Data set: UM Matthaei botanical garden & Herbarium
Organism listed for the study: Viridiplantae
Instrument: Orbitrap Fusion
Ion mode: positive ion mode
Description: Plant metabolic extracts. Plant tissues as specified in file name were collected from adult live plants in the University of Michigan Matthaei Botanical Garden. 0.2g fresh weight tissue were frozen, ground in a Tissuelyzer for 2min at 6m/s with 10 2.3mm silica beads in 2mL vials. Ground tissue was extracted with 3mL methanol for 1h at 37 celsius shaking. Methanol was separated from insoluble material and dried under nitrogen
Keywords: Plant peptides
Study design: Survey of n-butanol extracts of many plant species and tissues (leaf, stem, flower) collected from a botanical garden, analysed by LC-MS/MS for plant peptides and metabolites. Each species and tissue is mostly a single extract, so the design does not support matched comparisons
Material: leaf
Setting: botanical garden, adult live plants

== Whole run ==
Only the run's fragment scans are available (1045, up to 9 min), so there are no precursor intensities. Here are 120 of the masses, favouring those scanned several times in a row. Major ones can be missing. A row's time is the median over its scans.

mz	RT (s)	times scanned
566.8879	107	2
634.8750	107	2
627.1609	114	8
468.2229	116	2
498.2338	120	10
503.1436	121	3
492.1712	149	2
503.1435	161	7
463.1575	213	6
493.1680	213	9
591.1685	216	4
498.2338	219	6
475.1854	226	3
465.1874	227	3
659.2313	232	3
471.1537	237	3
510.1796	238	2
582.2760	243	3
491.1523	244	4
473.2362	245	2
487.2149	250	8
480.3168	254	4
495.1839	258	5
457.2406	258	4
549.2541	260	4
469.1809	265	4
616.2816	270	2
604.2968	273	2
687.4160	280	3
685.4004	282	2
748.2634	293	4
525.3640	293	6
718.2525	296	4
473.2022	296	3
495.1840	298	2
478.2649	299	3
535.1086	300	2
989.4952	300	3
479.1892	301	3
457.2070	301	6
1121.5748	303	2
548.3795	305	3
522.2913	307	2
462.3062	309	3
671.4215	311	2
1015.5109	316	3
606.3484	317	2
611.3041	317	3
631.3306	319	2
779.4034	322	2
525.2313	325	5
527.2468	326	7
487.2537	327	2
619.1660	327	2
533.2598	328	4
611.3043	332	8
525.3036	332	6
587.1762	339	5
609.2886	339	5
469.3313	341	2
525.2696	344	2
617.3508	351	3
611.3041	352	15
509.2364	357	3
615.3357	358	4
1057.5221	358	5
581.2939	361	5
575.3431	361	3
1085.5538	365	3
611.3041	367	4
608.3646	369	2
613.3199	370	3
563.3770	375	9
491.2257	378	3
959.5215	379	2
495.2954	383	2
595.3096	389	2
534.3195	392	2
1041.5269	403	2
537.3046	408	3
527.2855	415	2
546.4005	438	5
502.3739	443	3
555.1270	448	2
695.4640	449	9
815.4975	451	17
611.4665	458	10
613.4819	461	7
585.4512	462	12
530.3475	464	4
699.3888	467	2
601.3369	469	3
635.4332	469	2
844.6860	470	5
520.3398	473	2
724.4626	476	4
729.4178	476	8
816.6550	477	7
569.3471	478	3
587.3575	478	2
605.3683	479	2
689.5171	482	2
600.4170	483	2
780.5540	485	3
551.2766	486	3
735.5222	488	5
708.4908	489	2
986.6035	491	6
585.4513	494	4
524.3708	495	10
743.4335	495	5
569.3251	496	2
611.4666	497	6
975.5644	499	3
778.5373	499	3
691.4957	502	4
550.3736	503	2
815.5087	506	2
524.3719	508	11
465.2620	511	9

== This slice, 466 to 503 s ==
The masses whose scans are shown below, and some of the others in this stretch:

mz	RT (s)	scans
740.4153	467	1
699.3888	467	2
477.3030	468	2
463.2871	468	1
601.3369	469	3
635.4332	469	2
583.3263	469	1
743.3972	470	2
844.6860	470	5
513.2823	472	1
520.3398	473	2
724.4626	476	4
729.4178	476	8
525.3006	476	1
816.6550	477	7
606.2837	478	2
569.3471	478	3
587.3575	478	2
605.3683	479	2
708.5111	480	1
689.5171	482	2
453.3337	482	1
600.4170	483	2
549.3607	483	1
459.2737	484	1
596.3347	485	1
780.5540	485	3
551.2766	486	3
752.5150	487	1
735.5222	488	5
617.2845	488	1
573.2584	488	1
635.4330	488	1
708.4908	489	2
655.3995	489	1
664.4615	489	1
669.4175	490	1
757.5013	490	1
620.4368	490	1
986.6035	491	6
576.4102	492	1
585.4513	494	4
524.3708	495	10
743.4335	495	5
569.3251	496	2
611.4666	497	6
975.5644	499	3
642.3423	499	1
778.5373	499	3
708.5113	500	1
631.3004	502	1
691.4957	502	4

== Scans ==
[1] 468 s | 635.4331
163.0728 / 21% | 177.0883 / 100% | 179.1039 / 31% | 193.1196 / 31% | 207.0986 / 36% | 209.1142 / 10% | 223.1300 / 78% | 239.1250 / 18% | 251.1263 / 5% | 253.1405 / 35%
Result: Tentative composition C40H59O6+. A better scan would help confirm this. Some main peaks are unassigned, so the spectrum may be mixed.

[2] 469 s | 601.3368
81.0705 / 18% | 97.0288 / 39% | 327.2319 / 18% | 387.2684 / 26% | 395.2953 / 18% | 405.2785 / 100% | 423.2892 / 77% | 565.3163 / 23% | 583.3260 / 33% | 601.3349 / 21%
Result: Composition C34H49O9+; not identified further. Confidence 0.98.
Peak assignments: 601.3349: C34H49O9+ (precursor) | 583.3260: C34H47O8+ | 565.3163: C34H45O7+ | 423.2892: C28H39O3+ | 405.2785: C28H37O2+ | 395.2953: C27H39O2+ | 387.2684: C28H35O+ | 327.2319: C22H31O2+ | 97.0288: C5H5O2+ | 81.0705: C6H9+

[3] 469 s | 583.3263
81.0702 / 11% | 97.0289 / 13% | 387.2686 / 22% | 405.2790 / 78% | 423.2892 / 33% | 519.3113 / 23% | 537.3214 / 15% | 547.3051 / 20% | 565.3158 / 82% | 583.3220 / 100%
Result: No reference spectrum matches. Candidate ion formulas, none certain: C33H44N4NaO4+, score 0.09. Neutral losses: CH2O2 to 537.3214, CH2O2 + H2O to 519.3113. By mass alone: 97.0289 C5H5O2+, 81.0702 C6H9+.

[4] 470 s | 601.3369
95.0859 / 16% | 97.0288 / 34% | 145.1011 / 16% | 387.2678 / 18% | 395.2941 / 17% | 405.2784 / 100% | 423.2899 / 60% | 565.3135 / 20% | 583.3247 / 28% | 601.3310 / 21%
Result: Composition C34H49O9+; not identified further. Confidence 0.98.
Peak assignments: 423.2899: C28H39O3+ | 395.2941: C27H39O2+ | 145.1011: C11H13+ | 97.0288: C5H5O2+ | 95.0859: C7H11+

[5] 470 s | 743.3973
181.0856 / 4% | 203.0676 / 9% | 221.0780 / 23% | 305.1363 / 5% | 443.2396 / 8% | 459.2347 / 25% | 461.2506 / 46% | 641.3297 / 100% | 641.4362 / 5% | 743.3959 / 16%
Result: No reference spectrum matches. Candidate ion formulas, none certain: C36H59N2O14+, score 0.13.

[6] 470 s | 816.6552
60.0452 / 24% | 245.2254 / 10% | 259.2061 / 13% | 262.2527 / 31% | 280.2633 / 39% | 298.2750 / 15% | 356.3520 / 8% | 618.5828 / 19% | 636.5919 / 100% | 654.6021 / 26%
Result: Composition C46H90NO10+; not identified further. Confidence 1.00.
Peak assignments: 618.5828: C40H76NO3+ | 298.2750: C18H36NO2+ | 280.2633: C18H34NO+ | 262.2527: C18H32N+ | 259.2061: C18H27O+ | 60.0452: C2H6NO+

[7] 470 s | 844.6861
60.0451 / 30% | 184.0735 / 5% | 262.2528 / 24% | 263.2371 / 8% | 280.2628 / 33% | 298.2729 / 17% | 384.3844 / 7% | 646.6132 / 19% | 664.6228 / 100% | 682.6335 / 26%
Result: Composition C48H94NO10+; not identified further. A better scan would help confirm this.

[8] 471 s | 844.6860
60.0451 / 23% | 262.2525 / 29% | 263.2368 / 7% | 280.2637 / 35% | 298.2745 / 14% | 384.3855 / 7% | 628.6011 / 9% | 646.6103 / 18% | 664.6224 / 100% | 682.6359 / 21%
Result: Composition C48H94NO10+; not identified further.

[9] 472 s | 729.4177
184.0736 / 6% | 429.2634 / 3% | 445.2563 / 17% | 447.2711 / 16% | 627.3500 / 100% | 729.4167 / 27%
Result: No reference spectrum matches. Candidate ion formulas, none certain: C36H61N2O13+, score 0.14.

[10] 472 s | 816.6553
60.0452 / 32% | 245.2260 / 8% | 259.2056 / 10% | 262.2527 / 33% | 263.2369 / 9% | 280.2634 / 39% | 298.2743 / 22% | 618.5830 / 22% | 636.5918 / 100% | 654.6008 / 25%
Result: Composition C46H90NO10+; not identified further. Confidence 1.00.
Peak assignments: 654.6008: C44H78O3+• | 618.5830: C40H76NO3+ | 298.2743: C18H36NO2+ | 280.2634: C18H34NO+ | 263.2369: C18H31O+ | 262.2527: C18H32N+ | 259.2056: C18H27O+ | 60.0452: C2H6NO+

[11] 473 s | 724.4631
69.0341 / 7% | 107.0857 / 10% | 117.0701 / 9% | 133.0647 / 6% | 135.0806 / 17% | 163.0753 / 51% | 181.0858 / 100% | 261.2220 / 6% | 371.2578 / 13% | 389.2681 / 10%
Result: Tentative composition C39H66NO11+. Confidence 0.54.
Peak assignments: 371.2578: C24H35O3+ | 261.2220: C18H29O+ | 181.0858: C10H13O3+ | 163.0753: C10H11O2+ | 135.0806: C9H11O+ | 133.0647: C9H9O+ | 117.0701: C9H9+ | 107.0857: C8H11+ | 69.0341: C4H5O+

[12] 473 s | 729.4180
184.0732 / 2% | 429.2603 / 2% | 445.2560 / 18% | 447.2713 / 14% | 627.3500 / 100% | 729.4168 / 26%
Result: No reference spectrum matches. Candidate ion formulas, none certain: C36H61N2O13+, score 0.10.

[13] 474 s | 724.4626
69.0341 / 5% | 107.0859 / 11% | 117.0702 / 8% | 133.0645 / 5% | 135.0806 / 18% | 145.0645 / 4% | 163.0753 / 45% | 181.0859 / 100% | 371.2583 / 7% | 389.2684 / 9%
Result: Tentative composition C39H66NO11+. Confidence 0.54.
Peak assignments: 389.2684: C24H37O4+ | 371.2583: C24H35O3+ | 181.0859: C10H13O3+ | 163.0753: C10H11O2+ | 135.0806: C9H11O+ | 133.0645: C9H9O+ | 117.0702: C9H9+ | 107.0859: C8H11+ | 69.0341: C4H5O+

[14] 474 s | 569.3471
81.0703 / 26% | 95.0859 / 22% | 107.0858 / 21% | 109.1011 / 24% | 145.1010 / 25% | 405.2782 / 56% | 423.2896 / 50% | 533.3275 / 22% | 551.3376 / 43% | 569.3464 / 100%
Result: Composition C34H49O7+; not identified further. Confidence 0.97.
Peak assignments: 569.3464: C34H49O7+ (precursor) | 551.3376: C34H47O6+ | 533.3275: C34H45O5+ | 423.2896: C28H39O3+ | 145.1010: C11H13+ | 109.1011: C8H13+ | 107.0858: C8H11+ | 95.0859: C7H11+ | 81.0703: C6H9+

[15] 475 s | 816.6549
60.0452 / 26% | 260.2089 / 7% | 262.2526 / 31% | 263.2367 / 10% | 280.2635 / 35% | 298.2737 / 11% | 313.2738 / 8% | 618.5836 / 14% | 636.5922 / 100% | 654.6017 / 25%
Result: A weak lead: HexCer 40:1;O4, C46H89NO10, [M+H]+. Confidence 0.66.
Peak assignments: 636.5922: C40H78NO4+ | 618.5836: C40H76NO3+ | 313.2738: C19H37O3+ | 280.2635: C18H34NO+ | 263.2367: C18H31O+ | 60.0452: C2H6NO+

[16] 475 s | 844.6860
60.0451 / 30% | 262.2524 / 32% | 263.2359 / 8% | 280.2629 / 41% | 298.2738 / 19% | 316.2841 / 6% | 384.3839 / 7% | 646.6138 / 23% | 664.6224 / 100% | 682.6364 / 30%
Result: Composition C48H94NO10+; not identified further. A better scan would help confirm this.

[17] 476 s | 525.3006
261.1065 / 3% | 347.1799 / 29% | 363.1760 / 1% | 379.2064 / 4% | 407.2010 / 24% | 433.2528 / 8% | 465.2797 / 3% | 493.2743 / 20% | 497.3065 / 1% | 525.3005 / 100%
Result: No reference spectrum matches. Candidate ion formulas, none certain: C35H41O4+, score 0.63; C27H45N2O6S+, score 0.21. Under C35H41O4+: assigned ions: 493.2743 C34H37O3+, 465.2797 C33H37O2+, 433.2528 C32H33O+, 407.2010 C29H27O2+, 379.2064 C28H27O+, 347.1799 C27H23+. Neutral losses: C2H4O2 to 465.2797.

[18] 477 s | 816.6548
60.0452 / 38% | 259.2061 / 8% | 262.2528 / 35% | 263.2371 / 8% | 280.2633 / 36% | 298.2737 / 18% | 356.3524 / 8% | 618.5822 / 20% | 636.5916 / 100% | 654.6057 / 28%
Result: Composition C46H90NO10+; not identified further. Confidence 1.00.
Peak assignments: 654.6057: C40H80NO5+ | 618.5822: C40H76NO3+ | 356.3524: C22H46NO2+ | 280.2633: C18H34NO+ | 263.2371: C18H31O+ | 262.2528: C18H32N+ | 259.2061: C18H27O+ | 60.0452: C2H6NO+

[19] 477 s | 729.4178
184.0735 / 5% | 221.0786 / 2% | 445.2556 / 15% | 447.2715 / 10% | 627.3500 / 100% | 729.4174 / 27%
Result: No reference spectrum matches. Candidate ion formulas, none certain: C36H61N2O13+, score 0.11.

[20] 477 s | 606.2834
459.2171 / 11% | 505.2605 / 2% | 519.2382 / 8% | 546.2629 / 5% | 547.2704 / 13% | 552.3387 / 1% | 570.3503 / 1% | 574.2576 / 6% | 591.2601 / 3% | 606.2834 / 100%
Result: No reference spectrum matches. Candidate ion formulas, none certain: C31H45NO9P+, score 0.09. Neutral losses: CH4O to 574.2576, C2H4O2 to 546.2629.

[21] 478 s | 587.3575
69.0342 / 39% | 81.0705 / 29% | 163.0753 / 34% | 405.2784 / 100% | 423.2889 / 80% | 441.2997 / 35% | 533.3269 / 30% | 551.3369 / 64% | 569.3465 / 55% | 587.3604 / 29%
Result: Composition C34H51O8+; not identified further. Confidence 0.98.
Peak assignments: 587.3604: C34H51O8+ (precursor) | 551.3369: C34H47O6+ | 533.3269: C34H45O5+ | 441.2997: C28H41O4+ | 163.0753: C10H11O2+ | 81.0705: C6H9+ | 69.0342: C4H5O+

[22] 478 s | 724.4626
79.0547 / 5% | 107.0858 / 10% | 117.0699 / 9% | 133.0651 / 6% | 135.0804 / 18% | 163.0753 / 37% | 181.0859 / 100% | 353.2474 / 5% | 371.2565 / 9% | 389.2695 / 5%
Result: Tentative composition C39H66NO11+. Confidence 0.54.
Peak assignments: 389.2695: C24H37O4+ | 353.2474: C24H33O2+ | 181.0859: C10H13O3+ | 163.0753: C10H11O2+ | 135.0804: C9H11O+ | 133.0651: C9H9O+ | 117.0699: C9H9+ | 107.0858: C8H11+ | 79.0547: C6H7+

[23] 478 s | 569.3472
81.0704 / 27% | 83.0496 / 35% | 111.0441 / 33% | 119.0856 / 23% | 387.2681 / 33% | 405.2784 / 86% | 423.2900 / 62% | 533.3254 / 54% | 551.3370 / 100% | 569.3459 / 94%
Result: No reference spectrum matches. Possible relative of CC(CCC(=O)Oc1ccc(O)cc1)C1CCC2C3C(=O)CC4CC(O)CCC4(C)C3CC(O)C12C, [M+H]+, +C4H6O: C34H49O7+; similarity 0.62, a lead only. No formula scored well. Neutral losses: H2O to 551.3370, C6H10O4 to 423.2900. By mass alone: 119.0856 C9H11+, 83.0496 C5H7O+, 81.0704 C6H9+.

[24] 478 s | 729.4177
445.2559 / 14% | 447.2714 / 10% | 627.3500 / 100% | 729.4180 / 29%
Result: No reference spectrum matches. Candidate ion formulas, none certain: C36H61N2O13+, score 0.14.

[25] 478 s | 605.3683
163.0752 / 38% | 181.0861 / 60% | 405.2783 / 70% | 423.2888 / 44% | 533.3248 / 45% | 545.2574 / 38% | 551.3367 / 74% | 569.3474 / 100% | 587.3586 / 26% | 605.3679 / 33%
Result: Tentative composition C34H53O9+. Confidence 0.78.
Peak assignments: 605.3679: C34H53O9+ (precursor) | 587.3586: C34H51O8+ | 569.3474: C34H49O7+ | 551.3367: C34H47O6+ | 181.0861: C10H13O3+ | 163.0752: C10H11O2+

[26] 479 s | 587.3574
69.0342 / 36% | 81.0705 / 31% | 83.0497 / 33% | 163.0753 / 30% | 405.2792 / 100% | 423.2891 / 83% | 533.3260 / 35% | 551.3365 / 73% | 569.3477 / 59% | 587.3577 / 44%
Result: Composition C34H51O8+; not identified further. Confidence 0.98.
Peak assignments: 587.3577: C34H51O8+ (precursor) | 569.3477: C34H49O7+ | 551.3365: C34H47O6+ | 533.3260: C34H45O5+ | 423.2891: C28H39O3+ | 405.2792: C28H37O2+ | 163.0753: C10H11O2+ | 83.0497: C5H7O+ | 81.0705: C6H9+ | 69.0342: C4H5O+

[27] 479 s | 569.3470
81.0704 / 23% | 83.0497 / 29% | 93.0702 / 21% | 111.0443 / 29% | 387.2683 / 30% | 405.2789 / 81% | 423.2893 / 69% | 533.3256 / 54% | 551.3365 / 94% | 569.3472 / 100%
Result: Composition C34H49O7+; not identified further. Confidence 0.97.
Peak assignments: 569.3472: C34H49O7+ (precursor) | 551.3365: C34H47O6+ | 423.2893: C28H39O3+ | 405.2789: C28H37O2+ | 387.2683: C28H35O+ | 111.0443: C6H7O2+ | 93.0702: C7H9+ | 83.0497: C5H7O+ | 81.0704: C6H9+

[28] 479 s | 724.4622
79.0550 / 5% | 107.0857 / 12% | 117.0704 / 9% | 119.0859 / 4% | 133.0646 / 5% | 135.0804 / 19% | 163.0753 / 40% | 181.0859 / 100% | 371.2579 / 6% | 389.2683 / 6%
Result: Tentative composition C39H66NO11+. Confidence 0.54.
Peak assignments: 389.2683: C24H37O4+ | 371.2579: C24H35O3+ | 181.0859: C10H13O3+ | 163.0753: C10H11O2+ | 135.0804: C9H11O+ | 133.0646: C9H9O+ | 119.0859: C9H11+ | 117.0704: C9H9+ | 107.0857: C8H11+ | 79.0550: C6H7+

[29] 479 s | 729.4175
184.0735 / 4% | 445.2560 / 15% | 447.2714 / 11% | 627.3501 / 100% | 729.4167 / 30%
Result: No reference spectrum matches. Candidate ion formulas, none certain: C39H62NaO11+, score 0.44.

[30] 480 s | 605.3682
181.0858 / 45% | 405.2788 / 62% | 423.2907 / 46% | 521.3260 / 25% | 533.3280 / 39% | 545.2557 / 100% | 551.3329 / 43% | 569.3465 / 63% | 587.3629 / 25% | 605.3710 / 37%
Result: Tentative composition C34H53O9+. Confidence 0.78.
Peak assignments: 605.3710: C34H53O9+ (precursor) | 587.3629: C34H51O8+ | 533.3280: C34H45O5+ | 521.3260: C33H45O5+ | 423.2907: C28H39O3+ | 181.0858: C10H13O3+

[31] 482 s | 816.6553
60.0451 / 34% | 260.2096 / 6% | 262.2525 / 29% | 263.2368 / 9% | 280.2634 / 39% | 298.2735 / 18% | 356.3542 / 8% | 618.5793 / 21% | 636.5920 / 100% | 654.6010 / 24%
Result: A weak lead: HexCer 40:1;O4, C46H89NO10, [M+H]+. Confidence 0.66.
Peak assignments: 636.5920: C40H78NO4+ | 618.5793: C44H74O+• | 356.3542: C22H46NO2+ | 280.2634: C18H34NO+ | 263.2368: C18H31O+ | 60.0451: C2H6NO+

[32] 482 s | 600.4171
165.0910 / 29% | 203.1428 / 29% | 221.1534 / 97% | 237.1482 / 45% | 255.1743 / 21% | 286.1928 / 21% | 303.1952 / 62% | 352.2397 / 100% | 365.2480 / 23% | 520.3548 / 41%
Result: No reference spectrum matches. No formula scored well.

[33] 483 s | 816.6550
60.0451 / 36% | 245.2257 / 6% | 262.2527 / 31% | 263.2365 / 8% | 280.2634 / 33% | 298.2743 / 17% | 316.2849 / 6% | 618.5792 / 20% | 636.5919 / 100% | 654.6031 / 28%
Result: Composition C46H90NO10+; not identified further. Confidence 1.00.
Peak assignments: 654.6031: C40H80NO5+ | 618.5792: C44H74O+• | 316.2849: C18H38NO3+ | 298.2743: C18H36NO2+ | 280.2634: C18H34NO+ | 60.0451: C2H6NO+

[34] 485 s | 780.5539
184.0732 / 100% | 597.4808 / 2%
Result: [M+H]+ of PC 36:5, C44H78NO8P (rule-based lipid annotation).
Peak assignments: 184.0732: C5H15NO4P+

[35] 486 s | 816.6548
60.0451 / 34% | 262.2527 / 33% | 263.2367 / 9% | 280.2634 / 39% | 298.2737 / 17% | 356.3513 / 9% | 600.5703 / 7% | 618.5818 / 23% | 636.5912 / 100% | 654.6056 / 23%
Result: Composition C46H90NO10+; not identified further. Confidence 1.00.
Peak assignments: 654.6056: C40H80NO5+ | 618.5818: C40H76NO3+ | 280.2634: C18H34NO+ | 263.2367: C18H31O+ | 262.2527: C18H32N+ | 60.0451: C2H6NO+

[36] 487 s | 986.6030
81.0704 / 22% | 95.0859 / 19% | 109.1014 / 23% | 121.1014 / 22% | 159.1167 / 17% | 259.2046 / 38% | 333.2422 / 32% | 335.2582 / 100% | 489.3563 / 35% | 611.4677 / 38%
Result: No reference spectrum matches. No formula scored well. By mass alone: 159.1167 C12H15+, 121.1014 C9H13+, 109.1014 C8H13+, 95.0859 C7H11+, 81.0704 C6H9+.

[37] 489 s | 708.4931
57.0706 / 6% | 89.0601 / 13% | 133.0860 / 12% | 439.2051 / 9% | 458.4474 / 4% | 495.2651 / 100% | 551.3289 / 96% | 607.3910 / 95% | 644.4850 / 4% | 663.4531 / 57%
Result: Tentative composition C36H70NO12+. A better scan would help confirm this.

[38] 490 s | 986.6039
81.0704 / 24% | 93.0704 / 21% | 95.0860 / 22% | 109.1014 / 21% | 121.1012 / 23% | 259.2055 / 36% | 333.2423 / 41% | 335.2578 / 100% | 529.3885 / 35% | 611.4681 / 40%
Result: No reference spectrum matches. No formula scored well. By mass alone: 121.1012 C9H13+, 109.1014 C8H13+, 95.0860 C7H11+, 93.0704 C7H9+, 81.0704 C6H9+.

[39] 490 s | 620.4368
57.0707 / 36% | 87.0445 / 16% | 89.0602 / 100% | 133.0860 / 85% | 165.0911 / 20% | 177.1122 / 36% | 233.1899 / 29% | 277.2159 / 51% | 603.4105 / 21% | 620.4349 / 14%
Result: Likely formula C32H58O10 ([M+NH4]+, ion C32H62NO10+). Confidence 1.00.
Peak assignments: 620.4349: C32H62NO10+ (precursor) | 603.4105: C32H59O10+ | 277.2159: C18H29O2+ | 233.1899: C16H25O+ | 177.1122: C8H17O4+ | 165.0911: C10H13O2+ | 133.0860: C6H13O3+ | 89.0602: C4H9O2+ | 87.0445: C4H7O2+ | 57.0707: C4H9+
Structure candidates for C32H58O10 [M+NH4]+, most likely first: Igepal CA, CC(C)(C)CC(C)(C)c1ccc(OCCOCCOCCOCCOCCOCCOCCOCCOCCO)cc1 (48%) | CCCCCCCCc1ccc(OCCOCCOCCOCCOCCOCCOCCOCCOCCO)cc1 (10%) | not listed (42%)

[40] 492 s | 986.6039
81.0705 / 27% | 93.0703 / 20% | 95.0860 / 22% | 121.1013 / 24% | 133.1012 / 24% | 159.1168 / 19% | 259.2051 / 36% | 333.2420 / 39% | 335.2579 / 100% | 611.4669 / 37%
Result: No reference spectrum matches. No formula scored well. By mass alone: 159.1168 C12H15+, 133.1012 C10H13+, 121.1013 C9H13+, 95.0860 C7H11+, 93.0703 C7H9+, 81.0705 C6H9+.

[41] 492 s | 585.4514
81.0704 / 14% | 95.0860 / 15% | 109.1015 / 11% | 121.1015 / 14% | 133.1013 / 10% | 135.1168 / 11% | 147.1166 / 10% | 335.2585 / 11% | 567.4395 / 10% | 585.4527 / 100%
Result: Tentative composition C37H61O5+.
Peak assignments: 585.4527: C37H61O5+ (precursor) | 335.2585: C21H35O3+ | 147.1166: C11H15+ | 135.1168: C10H15+ | 133.1013: C10H13+ | 121.1015: C9H13+ | 109.1015: C8H13+ | 95.0860: C7H11+ | 81.0704: C6H9+

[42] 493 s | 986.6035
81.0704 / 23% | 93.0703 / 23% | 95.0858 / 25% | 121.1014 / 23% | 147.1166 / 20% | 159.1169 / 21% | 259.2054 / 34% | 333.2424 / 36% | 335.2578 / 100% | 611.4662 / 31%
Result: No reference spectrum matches. No formula scored well. By mass alone: 159.1169 C12H15+, 121.1014 C9H13+, 95.0858 C7H11+, 93.0703 C7H9+, 81.0704 C6H9+.

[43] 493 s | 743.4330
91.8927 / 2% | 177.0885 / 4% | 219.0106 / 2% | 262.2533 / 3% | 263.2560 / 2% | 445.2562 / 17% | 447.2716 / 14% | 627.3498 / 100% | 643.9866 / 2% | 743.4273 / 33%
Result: Tentative composition C40H64NaO11+. Confidence 0.72.
Peak assignments: 627.3498: C34H52NaO9+ | 447.2716: C24H40NaO6+ | 445.2562: C24H38NaO6+ | 177.0885: C9H14NaO2+

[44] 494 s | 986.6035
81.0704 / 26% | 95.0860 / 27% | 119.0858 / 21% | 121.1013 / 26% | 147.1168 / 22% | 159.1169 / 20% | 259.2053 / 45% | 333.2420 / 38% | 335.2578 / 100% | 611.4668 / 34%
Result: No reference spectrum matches. No formula scored well. By mass alone: 159.1169 C12H15+, 147.1168 C11H15+, 121.1013 C9H13+, 119.0858 C9H11+, 95.0860 C7H11+, 81.0704 C6H9+.

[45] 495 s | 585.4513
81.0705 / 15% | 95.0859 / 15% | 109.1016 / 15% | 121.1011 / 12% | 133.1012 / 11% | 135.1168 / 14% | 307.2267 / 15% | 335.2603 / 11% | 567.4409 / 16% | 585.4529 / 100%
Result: Tentative composition C37H61O5+.
Peak assignments: 585.4529: C37H61O5+ (precursor) | 567.4409: C37H59O4+ | 335.2603: C21H35O3+ | 307.2267: C19H31O3+ | 135.1168: C10H15+ | 133.1012: C10H13+ | 121.1011: C9H13+ | 109.1016: C8H13+ | 95.0859: C7H11+ | 81.0705: C6H9+

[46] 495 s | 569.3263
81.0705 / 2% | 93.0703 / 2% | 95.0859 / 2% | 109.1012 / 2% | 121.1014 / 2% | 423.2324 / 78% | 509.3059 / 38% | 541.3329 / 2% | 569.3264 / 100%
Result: Tentative composition C35H46NaO5+. A better scan would help confirm this. Confidence 0.72.
Peak assignments: 569.3264: C35H46NaO5+ (precursor) | 509.3059: C33H42NaO3+ | 423.2324: C28H32NaO2+

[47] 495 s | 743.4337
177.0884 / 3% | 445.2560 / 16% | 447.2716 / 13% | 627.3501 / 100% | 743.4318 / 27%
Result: Tentative composition C40H64NaO11+. Confidence 0.72.
Peak assignments: 743.4318: C40H64NaO11+ (precursor) | 627.3501: C34H52NaO9+ | 447.2716: C24H40NaO6+ | 445.2560: C24H38NaO6+

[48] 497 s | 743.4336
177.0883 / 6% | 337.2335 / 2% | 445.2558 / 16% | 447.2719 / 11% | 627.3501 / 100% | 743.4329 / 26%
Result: Tentative composition C40H64NaO11+. Confidence 0.72.
Peak assignments: 743.4329: C40H64NaO11+ (precursor) | 627.3501: C34H52NaO9+ | 447.2719: C24H40NaO6+ | 445.2558: C24H38NaO6+

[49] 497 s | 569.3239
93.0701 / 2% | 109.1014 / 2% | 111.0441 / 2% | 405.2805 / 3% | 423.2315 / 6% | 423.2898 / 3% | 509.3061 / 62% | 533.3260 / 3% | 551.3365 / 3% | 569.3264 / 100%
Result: Tentative composition C35H46NaO5+. Confidence 0.74.
Peak assignments: 569.3264: C35H46NaO5+ (precursor) | 423.2315: C28H32NaO2+ | 405.2805: C28H37O2+

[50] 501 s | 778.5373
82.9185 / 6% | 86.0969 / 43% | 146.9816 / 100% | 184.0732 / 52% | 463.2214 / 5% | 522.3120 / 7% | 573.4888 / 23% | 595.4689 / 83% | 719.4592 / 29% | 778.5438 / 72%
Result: Likely formula C42H78NO8P ([M+Na]+, ion C42H78NNaO8P+). Confidence 0.96.
Peak assignments: 778.5438: C42H78NNaO8P+ (precursor) | 146.9816: C2H5NaO4P+ | 86.0969: C5H12N+

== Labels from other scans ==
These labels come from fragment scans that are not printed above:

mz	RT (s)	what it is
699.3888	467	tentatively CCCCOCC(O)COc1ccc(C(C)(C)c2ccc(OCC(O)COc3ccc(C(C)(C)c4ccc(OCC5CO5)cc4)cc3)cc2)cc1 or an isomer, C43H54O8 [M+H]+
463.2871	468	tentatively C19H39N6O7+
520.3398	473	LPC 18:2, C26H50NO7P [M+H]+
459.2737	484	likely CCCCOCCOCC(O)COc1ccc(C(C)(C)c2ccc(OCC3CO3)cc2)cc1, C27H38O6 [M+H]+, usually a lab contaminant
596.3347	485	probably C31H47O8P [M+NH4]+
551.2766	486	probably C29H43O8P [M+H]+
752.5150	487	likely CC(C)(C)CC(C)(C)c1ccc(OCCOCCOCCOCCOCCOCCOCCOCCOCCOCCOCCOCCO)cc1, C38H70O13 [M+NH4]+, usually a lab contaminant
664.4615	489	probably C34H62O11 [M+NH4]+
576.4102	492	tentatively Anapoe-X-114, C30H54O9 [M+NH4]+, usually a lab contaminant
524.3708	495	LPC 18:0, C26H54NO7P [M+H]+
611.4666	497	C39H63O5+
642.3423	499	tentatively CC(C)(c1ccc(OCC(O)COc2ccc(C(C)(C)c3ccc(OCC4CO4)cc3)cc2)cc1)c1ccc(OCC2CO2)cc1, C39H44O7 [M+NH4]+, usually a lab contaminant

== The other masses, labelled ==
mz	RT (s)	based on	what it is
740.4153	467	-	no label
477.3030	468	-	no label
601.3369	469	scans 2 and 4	C34H49O9+
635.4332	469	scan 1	tentatively C40H59O6+ (the spectrum may be mixed)
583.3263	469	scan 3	no label
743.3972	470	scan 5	no label
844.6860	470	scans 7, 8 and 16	probably C48H94NO10+
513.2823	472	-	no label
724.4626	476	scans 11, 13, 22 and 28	tentatively C39H66NO11+
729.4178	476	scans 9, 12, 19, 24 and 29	no label
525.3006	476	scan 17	no label
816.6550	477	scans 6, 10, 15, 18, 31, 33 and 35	tentatively HexCer 40:1;O4, C46H89NO10 [M+H]+
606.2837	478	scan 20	no label
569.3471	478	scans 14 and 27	C34H49O7+
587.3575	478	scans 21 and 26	C34H51O8+
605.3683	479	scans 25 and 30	tentatively C34H53O9+
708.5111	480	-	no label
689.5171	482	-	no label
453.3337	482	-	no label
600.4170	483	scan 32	no label
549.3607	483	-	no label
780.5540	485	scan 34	PC 36:5, C44H78NO8P [M+H]+
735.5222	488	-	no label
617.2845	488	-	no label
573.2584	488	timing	probably [M+Na]+ of the molecule that gives 551.2766 (C29H43O8P)
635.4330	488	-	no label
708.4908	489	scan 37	tentatively C36H70NO12+
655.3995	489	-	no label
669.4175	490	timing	probably [M+Na]+ of the molecule that gives 664.4615 (C34H62O11)
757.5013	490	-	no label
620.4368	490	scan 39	probably C32H58O10 [M+NH4]+
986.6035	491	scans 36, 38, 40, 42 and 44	no label
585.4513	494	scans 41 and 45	tentatively C37H61O5+
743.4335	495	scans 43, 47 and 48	tentatively C40H64NaO11+
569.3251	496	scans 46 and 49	tentatively C35H46NaO5+
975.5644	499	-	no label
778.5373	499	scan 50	probably C42H78NO8P [M+Na]+
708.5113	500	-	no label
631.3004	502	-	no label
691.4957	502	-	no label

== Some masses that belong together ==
- At 486 s, 2 masses probably come from one molecule, C29H43O8P: 551.2766 [M+H]+ and 573.2584 [M+Na]+.
- At 489 s, 2 masses probably come from one molecule, C34H62O11: 664.4615 [M+NH4]+ and 669.4175 [M+Na]+.